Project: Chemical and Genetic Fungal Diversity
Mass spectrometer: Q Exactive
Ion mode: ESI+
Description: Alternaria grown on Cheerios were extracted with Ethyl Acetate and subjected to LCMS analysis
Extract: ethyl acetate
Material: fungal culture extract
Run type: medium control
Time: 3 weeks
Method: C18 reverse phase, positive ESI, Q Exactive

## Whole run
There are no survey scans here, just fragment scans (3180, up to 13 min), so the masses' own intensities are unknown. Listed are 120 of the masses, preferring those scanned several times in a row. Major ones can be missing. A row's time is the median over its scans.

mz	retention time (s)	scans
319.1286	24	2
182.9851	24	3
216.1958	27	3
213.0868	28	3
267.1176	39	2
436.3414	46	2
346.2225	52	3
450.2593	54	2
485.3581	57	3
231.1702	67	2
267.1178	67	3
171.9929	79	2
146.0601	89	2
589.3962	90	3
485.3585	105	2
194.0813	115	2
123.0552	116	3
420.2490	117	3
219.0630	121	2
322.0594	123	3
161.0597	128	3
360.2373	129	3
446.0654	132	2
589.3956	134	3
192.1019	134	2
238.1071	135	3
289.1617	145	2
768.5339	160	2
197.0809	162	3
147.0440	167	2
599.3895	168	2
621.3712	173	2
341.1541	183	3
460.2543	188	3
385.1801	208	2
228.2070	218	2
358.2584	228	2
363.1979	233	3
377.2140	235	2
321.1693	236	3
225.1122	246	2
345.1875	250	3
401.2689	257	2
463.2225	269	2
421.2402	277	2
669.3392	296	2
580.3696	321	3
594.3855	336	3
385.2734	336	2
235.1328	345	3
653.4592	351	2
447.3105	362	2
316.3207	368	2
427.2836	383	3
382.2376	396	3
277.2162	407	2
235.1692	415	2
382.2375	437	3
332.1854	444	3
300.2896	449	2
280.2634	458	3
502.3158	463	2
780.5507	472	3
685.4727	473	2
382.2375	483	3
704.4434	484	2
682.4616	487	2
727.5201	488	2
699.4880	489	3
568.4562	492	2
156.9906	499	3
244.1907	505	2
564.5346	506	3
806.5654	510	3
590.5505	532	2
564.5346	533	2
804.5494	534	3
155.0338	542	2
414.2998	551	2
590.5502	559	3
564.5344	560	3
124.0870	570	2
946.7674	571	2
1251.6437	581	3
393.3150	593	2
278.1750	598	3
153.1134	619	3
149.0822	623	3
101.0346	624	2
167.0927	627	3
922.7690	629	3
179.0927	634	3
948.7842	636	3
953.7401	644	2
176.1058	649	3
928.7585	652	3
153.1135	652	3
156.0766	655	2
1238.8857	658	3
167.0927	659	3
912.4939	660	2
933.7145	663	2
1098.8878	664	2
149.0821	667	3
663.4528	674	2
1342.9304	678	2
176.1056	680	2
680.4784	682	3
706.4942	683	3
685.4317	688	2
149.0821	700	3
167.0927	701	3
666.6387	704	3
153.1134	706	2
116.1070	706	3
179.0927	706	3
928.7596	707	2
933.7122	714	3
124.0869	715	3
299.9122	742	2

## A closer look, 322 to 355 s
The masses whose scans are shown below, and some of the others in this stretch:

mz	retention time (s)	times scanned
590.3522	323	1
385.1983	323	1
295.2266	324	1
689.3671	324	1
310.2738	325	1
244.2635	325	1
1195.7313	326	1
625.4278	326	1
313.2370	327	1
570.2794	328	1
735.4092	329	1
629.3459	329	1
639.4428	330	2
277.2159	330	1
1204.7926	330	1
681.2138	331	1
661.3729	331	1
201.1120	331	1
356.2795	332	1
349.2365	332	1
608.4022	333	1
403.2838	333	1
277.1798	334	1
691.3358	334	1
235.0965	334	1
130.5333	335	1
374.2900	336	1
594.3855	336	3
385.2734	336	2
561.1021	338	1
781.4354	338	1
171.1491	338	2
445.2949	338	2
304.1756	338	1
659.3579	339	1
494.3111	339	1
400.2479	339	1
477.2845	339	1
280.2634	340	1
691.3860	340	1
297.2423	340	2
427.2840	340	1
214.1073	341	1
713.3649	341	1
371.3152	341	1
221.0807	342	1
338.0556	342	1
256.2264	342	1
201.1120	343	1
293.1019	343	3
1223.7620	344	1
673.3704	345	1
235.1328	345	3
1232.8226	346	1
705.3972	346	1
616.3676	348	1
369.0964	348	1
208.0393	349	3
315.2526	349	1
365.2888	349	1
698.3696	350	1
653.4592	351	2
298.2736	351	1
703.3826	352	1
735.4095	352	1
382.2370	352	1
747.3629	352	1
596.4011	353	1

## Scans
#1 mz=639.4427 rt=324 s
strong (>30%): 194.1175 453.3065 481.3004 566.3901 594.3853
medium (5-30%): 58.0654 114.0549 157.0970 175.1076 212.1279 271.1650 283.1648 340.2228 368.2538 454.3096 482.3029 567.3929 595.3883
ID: Best ion formula, uncertain: C32H59N6O7+. (p = 0.63).
Peak formulas, by exact mass:
- 58.0654 C3H8N+
- 114.0549 C5H8NO2+
- 157.0970 C7H13N2O2+
- 175.1076 C7H15N2O3+
- 194.1175 C11H16NO2+
- 212.1279 C11H18NO3+
- 271.1650 C13H23N2O4+
- 283.1648 C14H23N2O4+
- 340.2228 C17H30N3O4+
- 368.2538 C19H34N3O4+
- 453.3065 C23H41N4O5+
- 481.3004 C24H41N4O6+
- 566.3901 C29H52N5O6+ (loss of C3H7NO)
- 594.3853 C30H52N5O7+ (loss of C2H7N)

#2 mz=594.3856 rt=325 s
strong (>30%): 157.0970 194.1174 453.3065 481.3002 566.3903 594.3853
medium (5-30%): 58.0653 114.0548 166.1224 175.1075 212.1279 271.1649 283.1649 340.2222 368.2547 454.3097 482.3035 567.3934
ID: The ion is C30H52N5O7+. (p = 1.00). Likely class: Peptidomimetics.
Peak formulas, by exact mass:
- 58.0653 C3H8N+
- 114.0548 C5H8NO2+
- 157.0970 C7H13N2O2+
- 166.1224 C10H16NO+
- 175.1075 C7H15N2O3+
- 194.1174 C11H16NO2+
- 212.1279 C11H18NO3+
- 271.1649 C13H23N2O4+
- 283.1649 C14H23N2O4+
- 340.2222 C17H30N3O4+
- 368.2547 C19H34N3O4+
- 453.3065 C23H41N4O5+
- 566.3903 C29H52N5O6+ (loss of CO)
- 594.3853 precursor

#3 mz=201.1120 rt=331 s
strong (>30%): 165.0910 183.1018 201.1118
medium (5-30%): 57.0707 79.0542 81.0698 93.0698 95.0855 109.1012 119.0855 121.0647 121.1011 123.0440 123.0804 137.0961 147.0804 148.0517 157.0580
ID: The ion is C10H17O4+. (p = 1.00).
Peak formulas, by exact mass:
- 57.0707 C4H9+
- 79.0542 C6H7+
- 81.0698 C6H9+
- 93.0698 C7H9+
- 95.0855 C7H11+
- 109.1012 C8H13+ (loss of C2H4O4)
- 119.0855 C9H11+
- 121.0647 C8H9O+
- 121.1011 C9H13+ (loss of CH4O4)
- 123.0440 C7H7O2+
- 123.0804 C8H11O+ (loss of C2H6O3)
- 137.0961 C9H13O+ (loss of CH2O2 + H2O)
- 147.0804 C10H11O+ (loss of 3 H2O)
- 165.0910 C10H13O2+ (loss of 2 H2O)
- 183.1018 C10H15O3+ (loss of H2O)
- 201.1118 precursor

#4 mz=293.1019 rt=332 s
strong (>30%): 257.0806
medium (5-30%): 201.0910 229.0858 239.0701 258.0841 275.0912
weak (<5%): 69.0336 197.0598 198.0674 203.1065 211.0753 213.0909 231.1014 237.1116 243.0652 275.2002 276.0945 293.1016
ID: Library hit: Altenuene; C15H16O6; [M+H]+; COc1cc(O)c2c(c1)C1=CC(O)C(O)CC1(C)OC2=O. (Organoheterocyclic compounds / Benzopyrans).
Peak formulas, by exact mass:
- 69.0336 C4H5O+
- 197.0598 C13H9O2+
- 201.0910 C13H13O2+ (loss of C2H4O4)
- 203.1065 C13H15O2+ (loss of C2H2O4)
- 211.0753 C14H11O2+
- 213.0909 C14H13O2+ (loss of CH4O4)
- 229.0858 C14H13O3+ (loss of CH2O2 + H2O)
- 231.1014 C14H15O3+ (loss of CH2O3)
- 239.0701 C15H11O3+ (loss of 3 H2O)
- 257.0806 C15H13O4+ (loss of 2 H2O)
- 275.0912 C15H15O5+ (loss of H2O)
- 293.1016 precursor

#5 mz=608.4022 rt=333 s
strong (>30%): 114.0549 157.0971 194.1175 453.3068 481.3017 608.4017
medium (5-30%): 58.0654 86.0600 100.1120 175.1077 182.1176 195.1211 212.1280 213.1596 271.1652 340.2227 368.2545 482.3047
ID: C31H54N5O7+; most likely C31H53N5O7 as [M+H]+. No structure assigned. (p = 1.00). Likely class: Peptidomimetics.
Peak formulas, by exact mass:
- 58.0654 C3H8N+
- 86.0600 C4H8NO+
- 100.1120 C6H14N+
- 114.0549 C5H8NO2+
- 157.0971 C7H13N2O2+
- 175.1077 C7H15N2O3+
- 182.1176 C10H16NO2+
- 194.1175 C11H16NO2+
- 212.1280 C11H18NO3+
- 213.1596 C11H21N2O2+
- 271.1652 C13H23N2O4+
- 340.2227 C17H30N3O4+
- 368.2545 C19H34N3O4+
- 453.3068 C23H41N4O5+
- 481.3017 C24H41N4O6+
- 608.4017 precursor
Chance of each structure for C31H53N5O7 [M+H]+:
- CCC(C)C1NC(=O)C2CCCN2C(=O)C(C(C)CC)OC(=O)CCNC(=O)C(C)N(C)C(=O)C(C(C)CC)N(C)C1=O (7%)
- CCC(C)C1N=C(O)C2CCCN2C(=O)C(CC(C)C)OC(=O)CCN=C(O)C(C)N(C)C(=O)C(C(C)CC)N(C)C1=O (6%)
- not listed (87%)

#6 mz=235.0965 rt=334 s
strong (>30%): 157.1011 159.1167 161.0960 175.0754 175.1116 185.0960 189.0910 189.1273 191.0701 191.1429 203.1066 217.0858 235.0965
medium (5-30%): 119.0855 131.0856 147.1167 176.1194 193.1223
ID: The ion is C13H15O4+. (p = 1.00).
Peak formulas, by exact mass:
- 119.0855 C9H11+
- 131.0856 C10H11+
- 147.1167 C11H15+ (loss of C2O4)
- 157.1011 C12H13+ (loss of CH2O4)
- 161.0960 C11H13O+ (loss of C2H2O3)
- 175.0754 C11H11O2+ (loss of C2H4O2)
- 189.0910 C12H13O2+ (loss of CH2O2)
- 191.0701 C11H11O3+ (loss of C2H4O)
- 217.0858 C13H13O3+ (loss of H2O)
- 235.0965 precursor

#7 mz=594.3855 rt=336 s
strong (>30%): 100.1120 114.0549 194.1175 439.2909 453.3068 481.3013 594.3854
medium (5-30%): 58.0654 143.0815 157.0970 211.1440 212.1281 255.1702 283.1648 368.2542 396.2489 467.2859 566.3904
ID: The ion is C30H52N5O7+. (p = 1.00). Likely class: Peptidomimetics.
Peak formulas, by exact mass:
- 58.0654 C3H8N+
- 100.1120 C6H14N+
- 114.0549 C5H8NO2+
- 143.0815 C6H11N2O2+
- 157.0970 C7H13N2O2+
- 194.1175 C11H16NO2+
- 211.1440 C11H19N2O2+
- 212.1281 C11H18NO3+
- 255.1702 C13H23N2O3+
- 283.1648 C14H23N2O4+
- 368.2542 C19H34N3O4+
- 396.2489 C20H34N3O5+
- 439.2909 C22H39N4O5+
- 453.3068 C23H41N4O5+
- 467.2859 C23H39N4O6+
- 481.3013 C24H41N4O6+
- 566.3904 C29H52N5O6+ (loss of CO)
- 594.3854 precursor

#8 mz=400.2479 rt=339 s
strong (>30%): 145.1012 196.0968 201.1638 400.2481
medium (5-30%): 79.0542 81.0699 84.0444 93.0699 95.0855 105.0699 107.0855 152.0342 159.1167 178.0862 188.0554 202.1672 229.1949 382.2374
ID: [M+H]+ of C24H33NO4. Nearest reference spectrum Altersetin, CC=CC=CC1C=CC2CC(C)CCC2C1(C)C(O)=C1C(=O)C(C(C)O)N=C1O; the fit is partial, so an isomer is as likely. Alternative with the same formula: CC=CC=CC1C=CC2CC(C)CCC2C1(C)C(=O)c1c(O)[nH]c(C(C)O)c1O. Compound class: Organoheterocyclic compounds / Pyrrolines.
Peak formulas, by exact mass:
- 79.0542 C6H7+
- 81.0699 C6H9+
- 84.0444 C4H6NO+
- 93.0699 C7H9+
- 95.0855 C7H11+
- 105.0699 C8H9+
- 107.0855 C8H11+
- 145.1012 C11H13+
- 152.0342 C7H6NO3+
- 159.1167 C12H15+
- 178.0862 C10H12NO2+
- 196.0968 C10H14NO3+
- 201.1638 C15H21+
- 382.2374 C24H32NO3+ (loss of H2O)
- 400.2481 precursor

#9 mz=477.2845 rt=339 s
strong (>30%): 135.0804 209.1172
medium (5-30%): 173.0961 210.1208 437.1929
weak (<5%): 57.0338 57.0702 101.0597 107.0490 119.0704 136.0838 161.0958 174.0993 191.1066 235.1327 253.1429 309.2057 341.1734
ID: [M+H]+ of C27H40O7, probably CCCCOCCOCC(O)COc1ccc(C(C)(C)c2ccc(OCC(O)CO)cc2)cc1. (p = 0.74). Likely class: Benzene and substituted derivatives.
Peak formulas, by exact mass:
- 135.0804 C9H11O+
- 173.0961 C12H13O+
- 209.1172 C12H17O3+ from *C(C)(C)c1ccc(OCC(O)CO)cc1
Chance of each structure for C27H40O7 [M+H]+:
- CCCCOCCOCC(O)COc1ccc(C(C)(C)c2ccc(OCC(O)CO)cc2)cc1 (74%)
- not listed (26%)

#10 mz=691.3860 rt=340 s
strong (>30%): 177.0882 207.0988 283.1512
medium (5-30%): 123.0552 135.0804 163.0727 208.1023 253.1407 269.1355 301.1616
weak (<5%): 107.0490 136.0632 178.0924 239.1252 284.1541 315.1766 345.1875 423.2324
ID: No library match. Candidate ion formulas, none certain: C30H55N6O12+ 0.76. The first would be C30H54N6O12 as [M+H]+. Under C30H55N6O12+: fragment formulas: 301.1616 C11H21N6O4+, 283.1512 C11H19N6O3+, 269.1355 C10H17N6O3+, 253.1407 C10H17N6O2+, 239.1252 C9H15N6O2+, 207.0988 C8H11N6O+, 177.0882 C7H9N6+, 163.0727 C6H7N6+, 135.0804 C9H11O+, 123.0552 C6H7N2O+.

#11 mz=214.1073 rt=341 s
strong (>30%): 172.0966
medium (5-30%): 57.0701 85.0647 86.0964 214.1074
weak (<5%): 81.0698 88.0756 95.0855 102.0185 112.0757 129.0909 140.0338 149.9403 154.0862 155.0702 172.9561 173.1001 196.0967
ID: The ion is C10H16NO4+. (p = 1.00).
Peak formulas, by exact mass:
- 57.0701 C4H9+
- 85.0647 C5H9O+
- 86.0964 C5H12N+
- 172.0966 C8H14NO3+ (loss of C2H2O)
- 214.1074 precursor

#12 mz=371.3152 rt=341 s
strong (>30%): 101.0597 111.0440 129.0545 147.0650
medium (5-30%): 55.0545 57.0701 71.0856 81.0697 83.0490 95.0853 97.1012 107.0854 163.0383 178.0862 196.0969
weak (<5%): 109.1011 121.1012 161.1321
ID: Formula C22H42O4, ion [M+H]+. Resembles Di(2-ethylhexyl) adipate (CCCCC(CC)COC(=O)CCCCC(=O)OCC(CC)CCCC) but not peak for peak; possibly an isomer. Belongs to Lipids and lipid-like molecules / Fatty Acyls.
Peak formulas, by exact mass:
- 55.0545 C4H7+
- 57.0701 C4H9+
- 71.0856 C5H11+
- 101.0597 C5H9O2+
- 111.0440 C6H7O2+
- 129.0545 C6H9O3+
- 147.0650 C6H11O4+

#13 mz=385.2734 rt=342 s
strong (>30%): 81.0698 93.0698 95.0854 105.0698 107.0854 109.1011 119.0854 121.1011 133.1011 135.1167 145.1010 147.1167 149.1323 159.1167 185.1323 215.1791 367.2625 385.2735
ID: Putatively terpestacin (C25H38O4, [M+H-H2O]+): CC1=CCC2(C)C(=O)C(O)=C(C(C)CO)C2CC=C(C)C(O)CCC(C)=CCC1. Belongs to Organooxygen compounds.
Peak formulas, by exact mass:
- 81.0698 C6H9+
- 93.0698 C7H9+
- 95.0854 C7H11+
- 105.0698 C8H9+
- 107.0854 C8H11+
- 109.1011 C8H13+
- 119.0854 C9H11+
- 121.1011 C9H13+
- 133.1011 C10H13+
- 135.1167 C10H15+
- 145.1010 C11H13+
- 147.1167 C11H15+
- 149.1323 C11H17+
- 159.1167 C12H15+
- 185.1323 C14H17+
- 215.1791 C16H23+
- 367.2625 C25H35O2+ (loss of H2O)
- 385.2735 precursor

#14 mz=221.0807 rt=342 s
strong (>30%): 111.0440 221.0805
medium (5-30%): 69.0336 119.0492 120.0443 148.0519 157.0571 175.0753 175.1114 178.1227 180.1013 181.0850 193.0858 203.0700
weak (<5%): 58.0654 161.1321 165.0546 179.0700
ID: The ion is C12H13O4+. May be an in-source fragment. (p = 0.99).
Peak formulas, by exact mass:
- 69.0336 C4H5O+
- 111.0440 C6H7O2+
- 119.0492 C8H7O+
- 148.0519 C9H8O2+•
- 165.0546 C9H9O3+ (loss of C3H4O)
- 175.0753 C11H11O2+ (loss of CH2O2)
- 179.0700 C10H11O3+ (loss of C2H2O)
- 193.0858 C11H13O3+ (loss of CO)
- 203.0700 C12H11O3+ (loss of H2O)
- 221.0805 precursor

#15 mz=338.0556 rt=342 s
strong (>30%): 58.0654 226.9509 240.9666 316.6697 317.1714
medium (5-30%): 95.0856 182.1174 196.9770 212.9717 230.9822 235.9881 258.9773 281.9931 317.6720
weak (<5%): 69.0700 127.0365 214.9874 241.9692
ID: Likely inorganic or metal-containing ion. A better scan would help confirm this. (p = 0.78)

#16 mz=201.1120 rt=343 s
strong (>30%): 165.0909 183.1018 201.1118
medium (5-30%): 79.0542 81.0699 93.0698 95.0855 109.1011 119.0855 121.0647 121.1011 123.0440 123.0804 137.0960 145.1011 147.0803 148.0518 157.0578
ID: The ion is C10H17O4+. (p = 1.00).
Peak formulas, by exact mass:
- 79.0542 C6H7+
- 81.0699 C6H9+
- 93.0698 C7H9+
- 95.0855 C7H11+
- 109.1011 C8H13+ (loss of C2H4O4)
- 119.0855 C9H11+
- 121.0647 C8H9O+
- 121.1011 C9H13+ (loss of CH4O4)
- 123.0440 C7H7O2+
- 123.0804 C8H11O+ (loss of C2H6O3)
- 137.0960 C9H13O+ (loss of CH2O2 + H2O)
- 147.0803 C10H11O+ (loss of 3 H2O)
- 165.0909 C10H13O2+ (loss of 2 H2O)
- 183.1018 C10H15O3+ (loss of H2O)
- 201.1118 precursor

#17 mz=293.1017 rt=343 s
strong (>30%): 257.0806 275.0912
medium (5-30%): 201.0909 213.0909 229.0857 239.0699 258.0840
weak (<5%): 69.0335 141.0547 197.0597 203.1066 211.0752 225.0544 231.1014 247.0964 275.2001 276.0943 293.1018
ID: Neutral formula C15H16O6 ([M+H]+); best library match Altenuene, SMILES COc1cc(O)c2c(c1)C1=CC(O)C(O)CC1(C)OC2=O. Class: Benzopyrans.
Peak formulas, by exact mass:
- 69.0335 C4H5O+
- 197.0597 C13H9O2+
- 201.0909 C13H13O2+ (loss of C2H4O4)
- 203.1066 C13H15O2+ (loss of C2H2O4)
- 211.0752 C14H11O2+
- 213.0909 C14H13O2+ (loss of CH4O4)
- 225.0544 C14H9O3+
- 229.0857 C14H13O3+ (loss of CH2O2 + H2O)
- 231.1014 C14H15O3+ (loss of CH2O3)
- 239.0699 C15H11O3+ (loss of 3 H2O)
- 257.0806 C15H13O4+ (loss of 2 H2O)
- 275.0912 C15H15O5+ (loss of H2O)
- 293.1018 precursor

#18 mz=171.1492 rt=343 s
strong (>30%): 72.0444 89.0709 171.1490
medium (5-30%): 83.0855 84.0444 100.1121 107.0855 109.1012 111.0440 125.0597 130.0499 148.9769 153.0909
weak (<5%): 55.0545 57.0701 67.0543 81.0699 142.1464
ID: C9H19N2O+; most likely C9H18N2O as [M+H]+. No structure assigned. (p = 0.92).
Peak formulas, by exact mass:
- 55.0545 C4H7+
- 57.0701 C4H9+
- 67.0543 C5H7+
- 72.0444 C3H6NO+ (loss of C6H13N)
- 81.0699 C6H9+ (loss of C3H10N2O)
- 83.0855 C6H11+ (loss of C3H8N2O)
- 84.0444 C4H6NO+ (loss of C5H13N)
- 89.0709 C3H9N2O+ (loss of C6H10)
- 100.1121 C6H14N+ (loss of C3H5NO)
- 107.0855 C8H11+
- 109.1012 C8H13+ (loss of CH6N2O)
- 171.1490 precursor
Chance of each structure for C9H18N2O [M+H]+:
- 3-Cyclohexyl-1,1-dimethylurea, CN(C)C(=O)NC1CCCCC1 (14%)
- not listed (86%)

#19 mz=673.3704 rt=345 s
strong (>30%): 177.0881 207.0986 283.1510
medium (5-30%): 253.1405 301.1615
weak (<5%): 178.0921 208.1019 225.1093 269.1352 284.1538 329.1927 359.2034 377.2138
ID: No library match. Candidate ion formulas, none certain: C39H54NaO8+ 0.33.

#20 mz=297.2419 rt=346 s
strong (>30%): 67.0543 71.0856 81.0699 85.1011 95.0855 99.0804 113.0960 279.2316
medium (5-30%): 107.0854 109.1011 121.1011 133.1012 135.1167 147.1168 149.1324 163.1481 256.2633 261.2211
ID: The ion is C18H33O3+. (p = 1.00).
Peak formulas, by exact mass:
- 67.0543 C5H7+
- 71.0856 C5H11+
- 81.0699 C6H9+
- 85.1011 C6H13+
- 95.0855 C7H11+
- 99.0804 C6H11O+
- 107.0854 C8H11+
- 109.1011 C8H13+
- 113.0960 C7H13O+
- 121.1011 C9H13+
- 133.1012 C10H13+
- 135.1167 C10H15+
- 147.1168 C11H15+
- 149.1324 C11H17+
- 163.1481 C12H19+
- 261.2211 C18H29O+ (loss of 2 H2O)
- 279.2316 C18H31O2+ (loss of H2O)

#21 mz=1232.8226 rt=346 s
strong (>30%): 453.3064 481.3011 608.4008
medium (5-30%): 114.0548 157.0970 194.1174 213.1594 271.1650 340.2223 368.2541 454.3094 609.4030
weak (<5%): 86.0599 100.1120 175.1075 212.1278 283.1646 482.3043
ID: C62H110N11O14+; most likely C31H53N5O7 as [2M+NH4]+. No structure assigned. (p = 0.92). Likely class: Peptidomimetics. This ion alone may not settle the call.
Peak formulas, by exact mass:
- 86.0599 C4H8NO+
- 100.1120 C6H14N+
- 114.0548 C5H8NO2+
- 157.0970 C7H13N2O2+
- 175.1075 C7H15N2O3+
- 194.1174 C11H16NO2+
- 213.1594 C11H21N2O2+
- 271.1650 C13H23N2O4+
- 340.2223 C17H30N3O4+
- 368.2541 C19H34N3O4+

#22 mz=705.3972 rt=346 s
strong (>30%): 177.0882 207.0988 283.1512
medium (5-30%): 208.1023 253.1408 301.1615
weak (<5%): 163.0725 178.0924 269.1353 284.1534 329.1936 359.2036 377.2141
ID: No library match. Candidate ion formulas, none certain: C40H58NaO9+ 0.46.

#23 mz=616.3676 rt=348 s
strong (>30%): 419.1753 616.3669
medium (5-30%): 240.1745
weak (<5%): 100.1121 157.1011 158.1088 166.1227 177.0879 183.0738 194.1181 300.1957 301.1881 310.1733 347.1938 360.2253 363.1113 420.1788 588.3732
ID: C30H51N5NaO7+; most likely C30H51N5O7 as [M+Na]+. No structure assigned.

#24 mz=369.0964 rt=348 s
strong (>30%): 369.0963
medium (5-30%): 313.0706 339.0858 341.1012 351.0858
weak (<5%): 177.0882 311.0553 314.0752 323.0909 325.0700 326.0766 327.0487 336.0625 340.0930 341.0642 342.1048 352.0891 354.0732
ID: C20H17O7+; most likely C20H16O7 as [M+H]+. No structure assigned. (p = 0.89). Likely class: Anthracenes.
Peak formulas, by exact mass:
- 311.0553 C17H11O6+ (loss of C3H6O)
- 313.0706 C17H13O6+ (loss of C3H4O)
- 323.0909 C19H15O5+ (loss of CH2O2)
- 325.0700 C18H13O6+ (loss of C2H4O)
- 339.0858 C19H15O6+ (loss of CH2O)
- 340.0930 C19H16O6+•
- 341.1012 C19H17O6+ (loss of CO)
- 351.0858 C20H15O6+ (loss of H2O)
- 369.0963 precursor
Chance of each structure for C20H16O7 [M+H]+:
- COc1cc(O)c2c(c1)C(=O)c1cc(OC)c3c(c1C2=O)OC1OCCC31 (7%)
- 6,8-O-Dimethylversicolorin B, COc1cc(OC)c2c(c1)C(=O)c1cc3c(c(O)c1C2=O)C1CCOC1O3 (4%)
- Aversin, COc1cc(O)c2c(c1)C(=O)c1cc3c(c(OC)c1C2=O)C1CCOC1O3 (3%)
- not listed (86%)

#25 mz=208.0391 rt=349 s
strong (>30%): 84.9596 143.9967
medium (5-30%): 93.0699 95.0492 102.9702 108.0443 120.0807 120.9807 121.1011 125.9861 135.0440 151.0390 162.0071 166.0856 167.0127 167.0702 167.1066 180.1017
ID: Likely inorganic or metal-containing ion. A better scan would help confirm this. (p = 0.78)

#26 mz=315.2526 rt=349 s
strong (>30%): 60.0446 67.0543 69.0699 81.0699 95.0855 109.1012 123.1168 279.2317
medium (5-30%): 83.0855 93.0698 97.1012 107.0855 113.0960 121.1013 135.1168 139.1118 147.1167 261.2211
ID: A weak lead: FA 18:1;O2, C18H34O4, [M+H]+. (p = 0.59).
Peak formulas, by exact mass:
- 67.0543 C5H7+
- 69.0699 C5H9+
- 81.0699 C6H9+
- 83.0855 C6H11+
- 93.0698 C7H9+
- 95.0855 C7H11+
- 97.1012 C7H13+
- 107.0855 C8H11+
- 109.1012 C8H13+
- 113.0960 C7H13O+
- 121.1013 C9H13+
- 123.1168 C9H15+
- 135.1168 C10H15+
- 139.1118 C9H15O+
- 147.1167 C11H15+
- 261.2211 C18H29O+ (loss of 3 H2O)
- 279.2317 C18H31O2+ (loss of 2 H2O)

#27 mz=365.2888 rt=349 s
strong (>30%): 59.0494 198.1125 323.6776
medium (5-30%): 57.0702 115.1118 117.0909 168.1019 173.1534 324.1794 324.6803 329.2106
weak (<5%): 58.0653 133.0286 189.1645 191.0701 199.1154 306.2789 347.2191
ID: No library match. Formula: undetermined. Fragments with one fitting formula: 173.1534 C10H21O2+, 117.0909 C6H13O2+, 115.1118 C7H15O+, 59.0494 C3H7O+, 57.0702 C4H9+.

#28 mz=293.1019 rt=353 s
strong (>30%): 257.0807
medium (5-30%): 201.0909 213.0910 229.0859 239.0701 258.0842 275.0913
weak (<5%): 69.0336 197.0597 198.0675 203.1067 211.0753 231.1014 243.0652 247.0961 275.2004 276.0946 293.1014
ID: Neutral formula C15H16O6 ([M+H]+); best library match Altenuene, SMILES COc1cc(O)c2c(c1)C1=CC(O)C(O)CC1(C)OC2=O. Class: Organoheterocyclic compounds > Benzopyrans.
Peak formulas, by exact mass:
- 69.0336 C4H5O+
- 197.0597 C13H9O2+
- 201.0909 C13H13O2+ (loss of C2H4O4)
- 203.1067 C13H15O2+ (loss of C2H2O4)
- 211.0753 C14H11O2+
- 213.0910 C14H13O2+ (loss of CH4O4)
- 229.0859 C14H13O3+ (loss of CH2O2 + H2O)
- 231.1014 C14H15O3+ (loss of CH2O3)
- 239.0701 C15H11O3+ (loss of 3 H2O)
- 257.0807 C15H13O4+ (loss of 2 H2O)
- 275.0913 C15H15O5+ (loss of H2O)
- 293.1014 precursor

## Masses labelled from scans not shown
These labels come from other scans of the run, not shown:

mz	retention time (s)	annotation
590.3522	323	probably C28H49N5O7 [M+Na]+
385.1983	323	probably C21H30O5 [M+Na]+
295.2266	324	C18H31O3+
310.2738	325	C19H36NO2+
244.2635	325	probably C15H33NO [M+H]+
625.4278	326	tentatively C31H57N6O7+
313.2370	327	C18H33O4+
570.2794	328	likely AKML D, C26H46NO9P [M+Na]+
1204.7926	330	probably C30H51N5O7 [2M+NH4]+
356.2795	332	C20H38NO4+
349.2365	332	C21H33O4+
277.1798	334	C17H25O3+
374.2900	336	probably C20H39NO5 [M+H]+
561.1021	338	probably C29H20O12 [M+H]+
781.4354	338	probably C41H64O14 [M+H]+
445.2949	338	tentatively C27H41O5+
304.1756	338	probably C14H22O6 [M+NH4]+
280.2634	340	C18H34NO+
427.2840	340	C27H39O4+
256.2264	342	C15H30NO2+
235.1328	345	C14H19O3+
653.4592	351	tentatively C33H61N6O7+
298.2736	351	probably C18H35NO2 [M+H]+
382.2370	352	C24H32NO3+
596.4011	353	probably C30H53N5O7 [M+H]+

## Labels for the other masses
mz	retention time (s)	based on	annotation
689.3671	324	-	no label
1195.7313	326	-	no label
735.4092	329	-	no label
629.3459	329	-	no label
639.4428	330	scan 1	tentatively C32H59N6O7+
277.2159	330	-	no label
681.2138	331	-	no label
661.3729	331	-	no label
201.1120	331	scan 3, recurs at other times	C10H17O4+ (perhaps background, or a peak's tail)
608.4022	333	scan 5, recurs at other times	probably C31H53N5O7 [M+H]+ (perhaps background, or a peak's tail)
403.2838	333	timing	probably [M+H]+ of the molecule that gives 385.2734 (putatively terpestacin)
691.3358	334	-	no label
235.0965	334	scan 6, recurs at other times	C13H15O4+ (perhaps background, or a peak's tail)
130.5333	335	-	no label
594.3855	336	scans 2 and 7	C30H52N5O7+
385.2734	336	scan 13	putatively terpestacin, C25H38O4 [M+H-H2O]+
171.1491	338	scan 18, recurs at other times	probably C9H18N2O [M+H]+ (perhaps background, or a peak's tail)
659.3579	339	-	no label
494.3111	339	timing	probably [M+NH4]+ of the molecule that gives 477.2845 (C27H40O7), usually a lab contaminant
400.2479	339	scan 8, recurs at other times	tentatively Altersetin or an isomer, C24H33NO4 [M+H]+ (perhaps background, or a peak's tail)
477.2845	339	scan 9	likely CCCCOCCOCC(O)COc1ccc(C(C)(C)c2ccc(OCC(O)CO)cc2)cc1, C27H40O7 [M+H]+, usually a lab contaminant
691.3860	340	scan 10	no label
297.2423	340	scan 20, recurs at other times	C18H33O3+ (perhaps background, or a peak's tail)
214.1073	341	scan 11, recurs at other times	C10H16NO4+ (perhaps background, or a peak's tail)
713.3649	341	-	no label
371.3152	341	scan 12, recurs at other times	tentatively Di(2-ethylhexyl) adipate or an isomer, C22H42O4 [M+H]+, usually a lab contaminant (perhaps background, or a peak's tail)
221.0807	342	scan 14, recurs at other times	C12H13O4+ (perhaps background, or a peak's tail)
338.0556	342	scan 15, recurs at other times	probably an inorganic or metal-containing ion (perhaps background, or a peak's tail)
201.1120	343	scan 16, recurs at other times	C10H17O4+ (perhaps background, or a peak's tail)
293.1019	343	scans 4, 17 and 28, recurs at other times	putatively Altenuene, C15H16O6 [M+H]+ (perhaps background, or a peak's tail)
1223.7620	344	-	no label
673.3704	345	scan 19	no label
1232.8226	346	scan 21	probably C31H53N5O7 [2M+NH4]+
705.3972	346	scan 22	no label
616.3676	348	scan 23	probably C30H51N5O7 [M+Na]+
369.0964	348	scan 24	probably C20H16O7 [M+H]+
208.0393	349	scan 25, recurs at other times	probably an inorganic or metal-containing ion (perhaps background, or a peak's tail)
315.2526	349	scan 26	tentatively FA 18:1;O2, C18H34O4 [M+H]+
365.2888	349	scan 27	no label
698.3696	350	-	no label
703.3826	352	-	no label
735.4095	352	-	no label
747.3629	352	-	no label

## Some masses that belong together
- At 336 s, 2 masses probably come from one molecule, putatively terpestacin (C25H38O4): 385.2734 [M+H-H2O]+ and 403.2838 [M+H]+.
- At 339 s, 2 masses probably come from one molecule, likely CCCCOCCOCC(O)COc1ccc(C(C)(C)c2ccc(OCC(O)CO)cc2)cc1 (C27H40O7), usually a lab contaminant: 477.2845 [M+H]+ and 494.3111 [M+NH4]+.